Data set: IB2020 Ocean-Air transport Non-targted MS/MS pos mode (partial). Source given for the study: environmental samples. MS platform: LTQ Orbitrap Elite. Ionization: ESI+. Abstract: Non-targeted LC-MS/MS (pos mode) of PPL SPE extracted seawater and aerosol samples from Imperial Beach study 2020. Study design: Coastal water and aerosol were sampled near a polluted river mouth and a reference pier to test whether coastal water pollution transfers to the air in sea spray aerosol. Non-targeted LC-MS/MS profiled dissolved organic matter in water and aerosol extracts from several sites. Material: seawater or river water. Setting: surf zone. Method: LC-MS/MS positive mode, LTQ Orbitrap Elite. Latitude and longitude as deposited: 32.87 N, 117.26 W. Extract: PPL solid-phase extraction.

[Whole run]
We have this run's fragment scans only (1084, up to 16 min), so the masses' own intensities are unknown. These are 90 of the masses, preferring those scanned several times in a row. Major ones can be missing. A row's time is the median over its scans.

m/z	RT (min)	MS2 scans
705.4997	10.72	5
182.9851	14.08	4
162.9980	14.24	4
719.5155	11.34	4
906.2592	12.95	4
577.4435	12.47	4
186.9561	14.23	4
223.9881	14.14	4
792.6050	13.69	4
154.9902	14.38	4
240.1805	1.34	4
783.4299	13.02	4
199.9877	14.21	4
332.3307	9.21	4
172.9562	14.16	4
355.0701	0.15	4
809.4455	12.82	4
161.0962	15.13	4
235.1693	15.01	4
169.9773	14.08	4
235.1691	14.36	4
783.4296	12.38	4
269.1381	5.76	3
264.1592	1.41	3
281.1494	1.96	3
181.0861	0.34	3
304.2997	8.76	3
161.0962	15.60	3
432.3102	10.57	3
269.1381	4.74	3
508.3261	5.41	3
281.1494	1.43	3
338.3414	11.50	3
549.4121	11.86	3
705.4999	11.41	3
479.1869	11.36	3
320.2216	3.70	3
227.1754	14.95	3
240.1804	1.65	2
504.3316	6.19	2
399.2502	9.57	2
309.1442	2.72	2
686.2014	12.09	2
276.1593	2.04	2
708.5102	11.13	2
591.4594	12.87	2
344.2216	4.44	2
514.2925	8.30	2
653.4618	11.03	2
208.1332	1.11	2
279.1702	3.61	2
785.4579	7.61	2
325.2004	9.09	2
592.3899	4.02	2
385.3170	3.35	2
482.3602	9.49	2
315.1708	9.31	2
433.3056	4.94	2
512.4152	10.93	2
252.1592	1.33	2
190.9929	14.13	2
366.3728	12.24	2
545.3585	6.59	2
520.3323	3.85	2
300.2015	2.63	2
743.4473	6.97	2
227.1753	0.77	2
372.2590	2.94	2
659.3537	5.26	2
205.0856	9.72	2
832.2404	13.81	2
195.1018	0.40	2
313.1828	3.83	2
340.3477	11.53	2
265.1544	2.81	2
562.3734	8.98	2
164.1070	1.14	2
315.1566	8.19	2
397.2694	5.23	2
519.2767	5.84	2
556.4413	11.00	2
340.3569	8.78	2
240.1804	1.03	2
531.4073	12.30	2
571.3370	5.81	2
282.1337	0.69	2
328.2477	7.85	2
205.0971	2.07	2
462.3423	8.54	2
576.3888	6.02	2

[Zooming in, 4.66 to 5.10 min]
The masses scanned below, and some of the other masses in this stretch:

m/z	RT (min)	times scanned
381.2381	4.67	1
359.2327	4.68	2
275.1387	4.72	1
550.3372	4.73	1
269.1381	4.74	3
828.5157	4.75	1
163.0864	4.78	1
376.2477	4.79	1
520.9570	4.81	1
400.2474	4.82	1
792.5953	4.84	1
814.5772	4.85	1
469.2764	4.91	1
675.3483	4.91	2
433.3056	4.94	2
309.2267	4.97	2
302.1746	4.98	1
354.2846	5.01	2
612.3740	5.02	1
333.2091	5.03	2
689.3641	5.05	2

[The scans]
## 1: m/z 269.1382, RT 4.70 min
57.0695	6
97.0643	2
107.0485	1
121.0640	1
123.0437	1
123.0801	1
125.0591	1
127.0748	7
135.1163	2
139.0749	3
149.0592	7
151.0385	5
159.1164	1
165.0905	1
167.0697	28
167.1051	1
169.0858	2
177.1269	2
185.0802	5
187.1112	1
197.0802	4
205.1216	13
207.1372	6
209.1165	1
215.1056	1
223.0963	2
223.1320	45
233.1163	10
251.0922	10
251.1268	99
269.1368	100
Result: Likely formula C14H20O5 ([M+H]+, ion C14H21O5+).
Peaks: 269.1368: precursor; 251.1268: C14H19O4+ loss of H2O; 233.1163: C14H17O3+ loss of 2 H2O; 223.1320: C13H19O3+ loss of CH2O2; 207.1372: C13H19O2+ loss of CH2O3; 205.1216: C13H17O2+ loss of CH2O2 + H2O; 197.0802: C10H13O4+ loss of C4H8O; 185.0802: C9H13O4+ loss of C5H8O; 167.0697: C9H11O3+ loss of C5H10O2; 151.0385: C8H7O3+ loss of C6H14O2; 149.0592: C9H9O2+ loss of C5H12O3; 127.0748: C7H11O2+ loss of C7H10O3; 57.0695: C4H9+

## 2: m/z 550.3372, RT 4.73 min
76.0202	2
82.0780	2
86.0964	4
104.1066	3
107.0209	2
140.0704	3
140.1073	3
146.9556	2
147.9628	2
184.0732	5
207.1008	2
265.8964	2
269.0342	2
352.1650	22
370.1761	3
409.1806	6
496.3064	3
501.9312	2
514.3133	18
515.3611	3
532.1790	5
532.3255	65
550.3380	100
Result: Losses from the precursor: H2O to 532.3255, 2 H2O to 514.3133. By mass alone: 86.0964 C5H12N+.

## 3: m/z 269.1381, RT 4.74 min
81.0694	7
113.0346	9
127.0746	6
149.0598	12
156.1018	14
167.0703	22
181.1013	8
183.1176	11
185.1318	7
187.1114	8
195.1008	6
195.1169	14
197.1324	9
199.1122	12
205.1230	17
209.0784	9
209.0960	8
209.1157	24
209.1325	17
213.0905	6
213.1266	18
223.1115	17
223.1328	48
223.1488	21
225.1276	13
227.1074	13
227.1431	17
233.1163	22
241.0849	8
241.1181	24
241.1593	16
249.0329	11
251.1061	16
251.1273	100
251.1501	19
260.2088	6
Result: Losses from the precursor: H2O to 251.1273, 2 H2O to 233.1163, CH2O2 to 223.1328, C2H4O2 to 209.1157. By mass alone: 127.0746 C7H11O2+, 81.0694 C6H9+.

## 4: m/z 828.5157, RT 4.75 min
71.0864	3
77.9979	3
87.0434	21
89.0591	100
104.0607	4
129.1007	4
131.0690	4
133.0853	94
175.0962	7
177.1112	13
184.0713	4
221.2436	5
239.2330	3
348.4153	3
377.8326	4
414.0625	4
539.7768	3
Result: [M+NH4]+ of C36H74O19; best candidate, uncertain: OCCOCCOCCOCCOCCOCCOCCOCCOCCOCCOCCOCCOCCOCCOCCOCCOCCOCCO. Class: Organooxygen compounds.
Peaks: 177.1112: C8H17O4+; 175.0962: C8H15O4+; 133.0853: C6H13O3+; 89.0591: C4H9O2+; 87.0434: C4H7O2+
Candidates for C36H74O19 [M+NH4]+, with the chance of each: OCCOCCOCCOCCOCCOCCOCCOCCOCCOCCOCCOCCOCCOCCOCCOCCOCCOCCO (0.69); not listed (0.31)

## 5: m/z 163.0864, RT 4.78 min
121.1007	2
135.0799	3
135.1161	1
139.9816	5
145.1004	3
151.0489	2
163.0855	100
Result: Ion formula probably C9H11N2O+.

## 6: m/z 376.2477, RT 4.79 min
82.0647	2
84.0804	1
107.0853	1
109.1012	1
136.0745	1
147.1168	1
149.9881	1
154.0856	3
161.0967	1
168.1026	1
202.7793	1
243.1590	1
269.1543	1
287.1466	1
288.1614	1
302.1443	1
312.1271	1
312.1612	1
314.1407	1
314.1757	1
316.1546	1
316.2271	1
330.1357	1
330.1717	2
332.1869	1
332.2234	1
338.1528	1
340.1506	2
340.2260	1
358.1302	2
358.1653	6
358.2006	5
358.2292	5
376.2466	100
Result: Losses from the precursor: 2 H2O to 340.2260. By mass alone: 154.0856 C8H12NO2+, 107.0853 C8H11+, 84.0804 C5H10N+, 82.0647 C5H8N+.

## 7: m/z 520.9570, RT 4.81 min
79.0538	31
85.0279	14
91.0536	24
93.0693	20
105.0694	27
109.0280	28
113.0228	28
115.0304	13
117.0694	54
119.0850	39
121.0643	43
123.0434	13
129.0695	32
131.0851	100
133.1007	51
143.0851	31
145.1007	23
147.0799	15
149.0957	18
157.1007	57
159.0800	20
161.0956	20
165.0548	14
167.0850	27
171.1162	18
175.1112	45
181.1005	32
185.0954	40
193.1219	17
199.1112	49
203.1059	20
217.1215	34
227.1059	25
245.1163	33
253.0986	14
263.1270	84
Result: By mass alone: 171.1162 C13H15+, 167.0850 C13H11+, 157.1007 C12H13+, 149.0957 C10H13O+, 145.1007 C11H13+, 143.0851 C11H11+, 133.1007 C10H13+, 131.0851 C10H11+, 129.0695 C10H9+, 123.0434 C7H7O2+, 121.0643 C8H9O+, 119.0850 C9H11+, 117.0694 C9H9+, 113.0228 C5H5O3+, 109.0280 C6H5O2+, 105.0694 C8H9+, 93.0693 C7H9+, 91.0536 C7H7+, 85.0279 C4H5O2+, 79.0538 C6H7+. Often a marker: 91.0536 (benzyl or tropylium); isomers are possible.

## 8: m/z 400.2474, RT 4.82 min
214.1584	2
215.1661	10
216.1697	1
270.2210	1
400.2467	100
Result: Ion formula probably C24H34NO4+. This scan alone may not settle the call.
Peaks: 400.2467: precursor; 270.2210: C19H28N+ loss of C5H6O4; 215.1661: C15H21N+•; 214.1584: C15H20N+ loss of C9H14O4

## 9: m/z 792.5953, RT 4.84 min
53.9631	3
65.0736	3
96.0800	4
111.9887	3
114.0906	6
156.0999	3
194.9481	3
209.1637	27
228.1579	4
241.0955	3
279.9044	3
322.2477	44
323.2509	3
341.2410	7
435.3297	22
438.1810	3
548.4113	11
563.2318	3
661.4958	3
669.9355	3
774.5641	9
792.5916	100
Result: By mass alone: 114.0906 C6H12NO+, 96.0800 C6H10N+.

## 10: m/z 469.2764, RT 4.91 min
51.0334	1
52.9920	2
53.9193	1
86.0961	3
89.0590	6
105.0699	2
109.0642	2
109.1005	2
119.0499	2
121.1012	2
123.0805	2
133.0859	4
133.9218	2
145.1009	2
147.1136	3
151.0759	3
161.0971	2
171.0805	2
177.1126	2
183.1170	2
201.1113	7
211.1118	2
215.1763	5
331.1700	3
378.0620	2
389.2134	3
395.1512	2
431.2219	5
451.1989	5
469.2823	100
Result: By mass alone: 145.1009 C11H13+, 109.1005 C8H13+, 109.0642 C7H9O+, 105.0699 C8H9+, 89.0590 C4H9O2+, 86.0961 C5H12N+. Often a marker: 89.0590 (polyethylene glycol unit), 86.0961 (leucine or isoleucine immonium); isomers are possible.

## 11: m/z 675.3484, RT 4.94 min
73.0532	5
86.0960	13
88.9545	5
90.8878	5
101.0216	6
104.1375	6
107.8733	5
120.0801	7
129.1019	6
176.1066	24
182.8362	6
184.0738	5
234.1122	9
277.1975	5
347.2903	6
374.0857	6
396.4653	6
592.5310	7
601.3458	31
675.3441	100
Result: Losses from the precursor: C2H2O3 to 601.3458. By mass alone: 129.1019 C6H13N2O+, 120.0801 C8H10N+, 86.0960 C5H12N+. Often a marker: 120.0801 (phenylalanine immonium); isomers are possible.

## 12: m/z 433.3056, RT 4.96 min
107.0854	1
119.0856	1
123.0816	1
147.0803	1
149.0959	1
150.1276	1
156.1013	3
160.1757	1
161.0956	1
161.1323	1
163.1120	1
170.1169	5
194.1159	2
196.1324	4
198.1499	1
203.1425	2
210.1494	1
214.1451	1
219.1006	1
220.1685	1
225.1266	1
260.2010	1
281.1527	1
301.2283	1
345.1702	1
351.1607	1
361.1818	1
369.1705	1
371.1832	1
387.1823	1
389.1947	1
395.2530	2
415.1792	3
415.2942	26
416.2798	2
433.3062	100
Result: The ion is C25H41N2O4+.
Peaks: 433.3062: precursor; 415.2942: C25H39N2O3+ loss of H2O; 203.1425: C14H19O+; 196.1324: C11H18NO2+; 194.1159: C11H16NO2+; 170.1169: C9H16NO2+; 156.1013: C8H14NO2+; 150.1276: C10H16N+; 107.0854: C8H11+

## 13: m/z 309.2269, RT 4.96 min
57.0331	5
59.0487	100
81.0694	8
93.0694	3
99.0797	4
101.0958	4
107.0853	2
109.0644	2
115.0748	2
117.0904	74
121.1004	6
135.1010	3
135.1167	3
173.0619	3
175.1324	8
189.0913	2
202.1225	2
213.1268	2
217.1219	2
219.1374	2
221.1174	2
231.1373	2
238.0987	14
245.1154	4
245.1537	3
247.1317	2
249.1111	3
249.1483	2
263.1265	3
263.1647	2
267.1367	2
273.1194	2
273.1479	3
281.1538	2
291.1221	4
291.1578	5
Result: The ion is C15H33O6+. Class: Organooxygen compounds.
Peaks: 175.1324: C9H19O3+ loss of C6H14O3; 121.1004: C9H13+; 117.0904: C6H13O2+ loss of C9H20O4; 99.0797: C6H11O+; 81.0694: C6H9+; 59.0487: C3H7O+; 57.0331: C3H5O+

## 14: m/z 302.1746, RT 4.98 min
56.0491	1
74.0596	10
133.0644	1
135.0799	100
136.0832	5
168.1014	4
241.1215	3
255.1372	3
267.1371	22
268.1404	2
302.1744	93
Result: [M+H]+ of C18H23NO3; best candidate, uncertain: 4-[2-[4-(3-amino-2-hydroxypropoxy)phenyl]propan-2-yl]phenol, CC(C)(c1ccc(O)cc1)c1ccc(OCC(O)CN)cc1. Class: Benzene and substituted derivatives.
Peaks: 302.1744: precursor; 267.1371: C18H19O2+ loss of H2O + NH3; 135.0799: C9H11O+ loss of C9H13NO2; 74.0596: C3H8NO+
Candidates, with the chance of each: 4-[2-[4-(3-amino-2-hydroxypropoxy)phenyl]propan-2-yl]phenol, CC(C)(c1ccc(O)cc1)c1ccc(OCC(O)CN)cc1 as [M+H]+ (0.60); 4-[2-[4-(oxiran-2-ylmethoxy)phenyl]propan-2-yl]phenol, CC(C)(c1ccc(O)cc1)c1ccc(OCC2CO2)cc1 as [M+NH4]+ (0.03); not listed (0.37)

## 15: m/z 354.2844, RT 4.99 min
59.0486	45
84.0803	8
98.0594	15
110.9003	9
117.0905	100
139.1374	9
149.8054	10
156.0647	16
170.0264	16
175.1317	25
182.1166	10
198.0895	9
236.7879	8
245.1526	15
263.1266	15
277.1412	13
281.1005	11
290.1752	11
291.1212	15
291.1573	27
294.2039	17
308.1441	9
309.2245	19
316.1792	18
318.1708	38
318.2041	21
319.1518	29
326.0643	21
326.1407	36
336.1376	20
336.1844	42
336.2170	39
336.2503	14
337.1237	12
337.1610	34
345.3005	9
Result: The ion is C17H40NO6+. This scan alone may not settle the call.

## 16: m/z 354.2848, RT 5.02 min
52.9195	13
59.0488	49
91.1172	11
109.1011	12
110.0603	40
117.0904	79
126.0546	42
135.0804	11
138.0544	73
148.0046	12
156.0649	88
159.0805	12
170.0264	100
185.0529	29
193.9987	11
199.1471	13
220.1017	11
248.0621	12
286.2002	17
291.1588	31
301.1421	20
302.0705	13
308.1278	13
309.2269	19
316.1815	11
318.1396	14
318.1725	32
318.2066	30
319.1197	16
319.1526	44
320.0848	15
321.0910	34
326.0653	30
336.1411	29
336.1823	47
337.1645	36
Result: The ion is C17H40NO6+. This scan alone may not settle the call.

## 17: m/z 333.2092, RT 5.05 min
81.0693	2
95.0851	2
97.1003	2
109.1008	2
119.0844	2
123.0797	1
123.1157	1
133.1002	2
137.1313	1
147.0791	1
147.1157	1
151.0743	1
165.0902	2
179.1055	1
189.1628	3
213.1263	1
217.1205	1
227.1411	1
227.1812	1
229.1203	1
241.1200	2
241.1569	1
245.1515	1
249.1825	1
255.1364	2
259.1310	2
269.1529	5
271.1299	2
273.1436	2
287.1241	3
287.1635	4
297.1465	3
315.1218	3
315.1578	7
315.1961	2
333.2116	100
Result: By mass alone: 133.1002 C10H13+, 123.0797 C8H11O+, 109.1008 C8H13+, 97.1003 C7H13+, 95.0851 C7H11+, 81.0693 C6H9+.

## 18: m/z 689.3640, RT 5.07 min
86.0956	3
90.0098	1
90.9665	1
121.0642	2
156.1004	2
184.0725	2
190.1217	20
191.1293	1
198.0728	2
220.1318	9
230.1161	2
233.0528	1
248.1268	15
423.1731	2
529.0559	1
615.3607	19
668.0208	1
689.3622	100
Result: Ranked ion formulas (unconfirmed): C36H53N2O11+, score 0.22. Losses from the precursor: C2H2O3 to 615.3607. By mass alone: 121.0642 C8H9O+, 86.0956 C5H12N+.

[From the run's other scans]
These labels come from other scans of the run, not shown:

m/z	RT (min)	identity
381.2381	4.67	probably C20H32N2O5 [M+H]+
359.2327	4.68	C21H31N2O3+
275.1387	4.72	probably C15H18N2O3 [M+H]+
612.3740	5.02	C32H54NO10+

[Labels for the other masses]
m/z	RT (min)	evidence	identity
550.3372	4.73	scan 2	unassigned
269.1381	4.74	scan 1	probably C14H20O5 [M+H]+
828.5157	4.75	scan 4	tentatively OCCOCCOCCOCCOCCOCCOCCOCCOCCOCCOCCOCCOCCOCCOCCOCCOCCOCCO, C36H74O19 [M+NH4]+, usually a lab contaminant
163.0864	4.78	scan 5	tentatively C9H11N2O+
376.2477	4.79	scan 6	unassigned
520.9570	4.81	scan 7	unassigned
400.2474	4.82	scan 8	tentatively C24H34NO4+
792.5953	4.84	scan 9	unassigned
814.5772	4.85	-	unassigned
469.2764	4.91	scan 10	unassigned
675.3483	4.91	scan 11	unassigned
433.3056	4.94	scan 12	C25H41N2O4+
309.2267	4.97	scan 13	C15H33O6+
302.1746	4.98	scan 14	tentatively 4-[2-[4-(3-amino-2-hydroxypropoxy)phenyl]propan-2-yl]phenol, C18H23NO3 [M+H]+, usually a lab contaminant
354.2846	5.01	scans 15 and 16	probably C17H40NO6+
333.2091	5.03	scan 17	unassigned
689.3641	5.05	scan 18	unassigned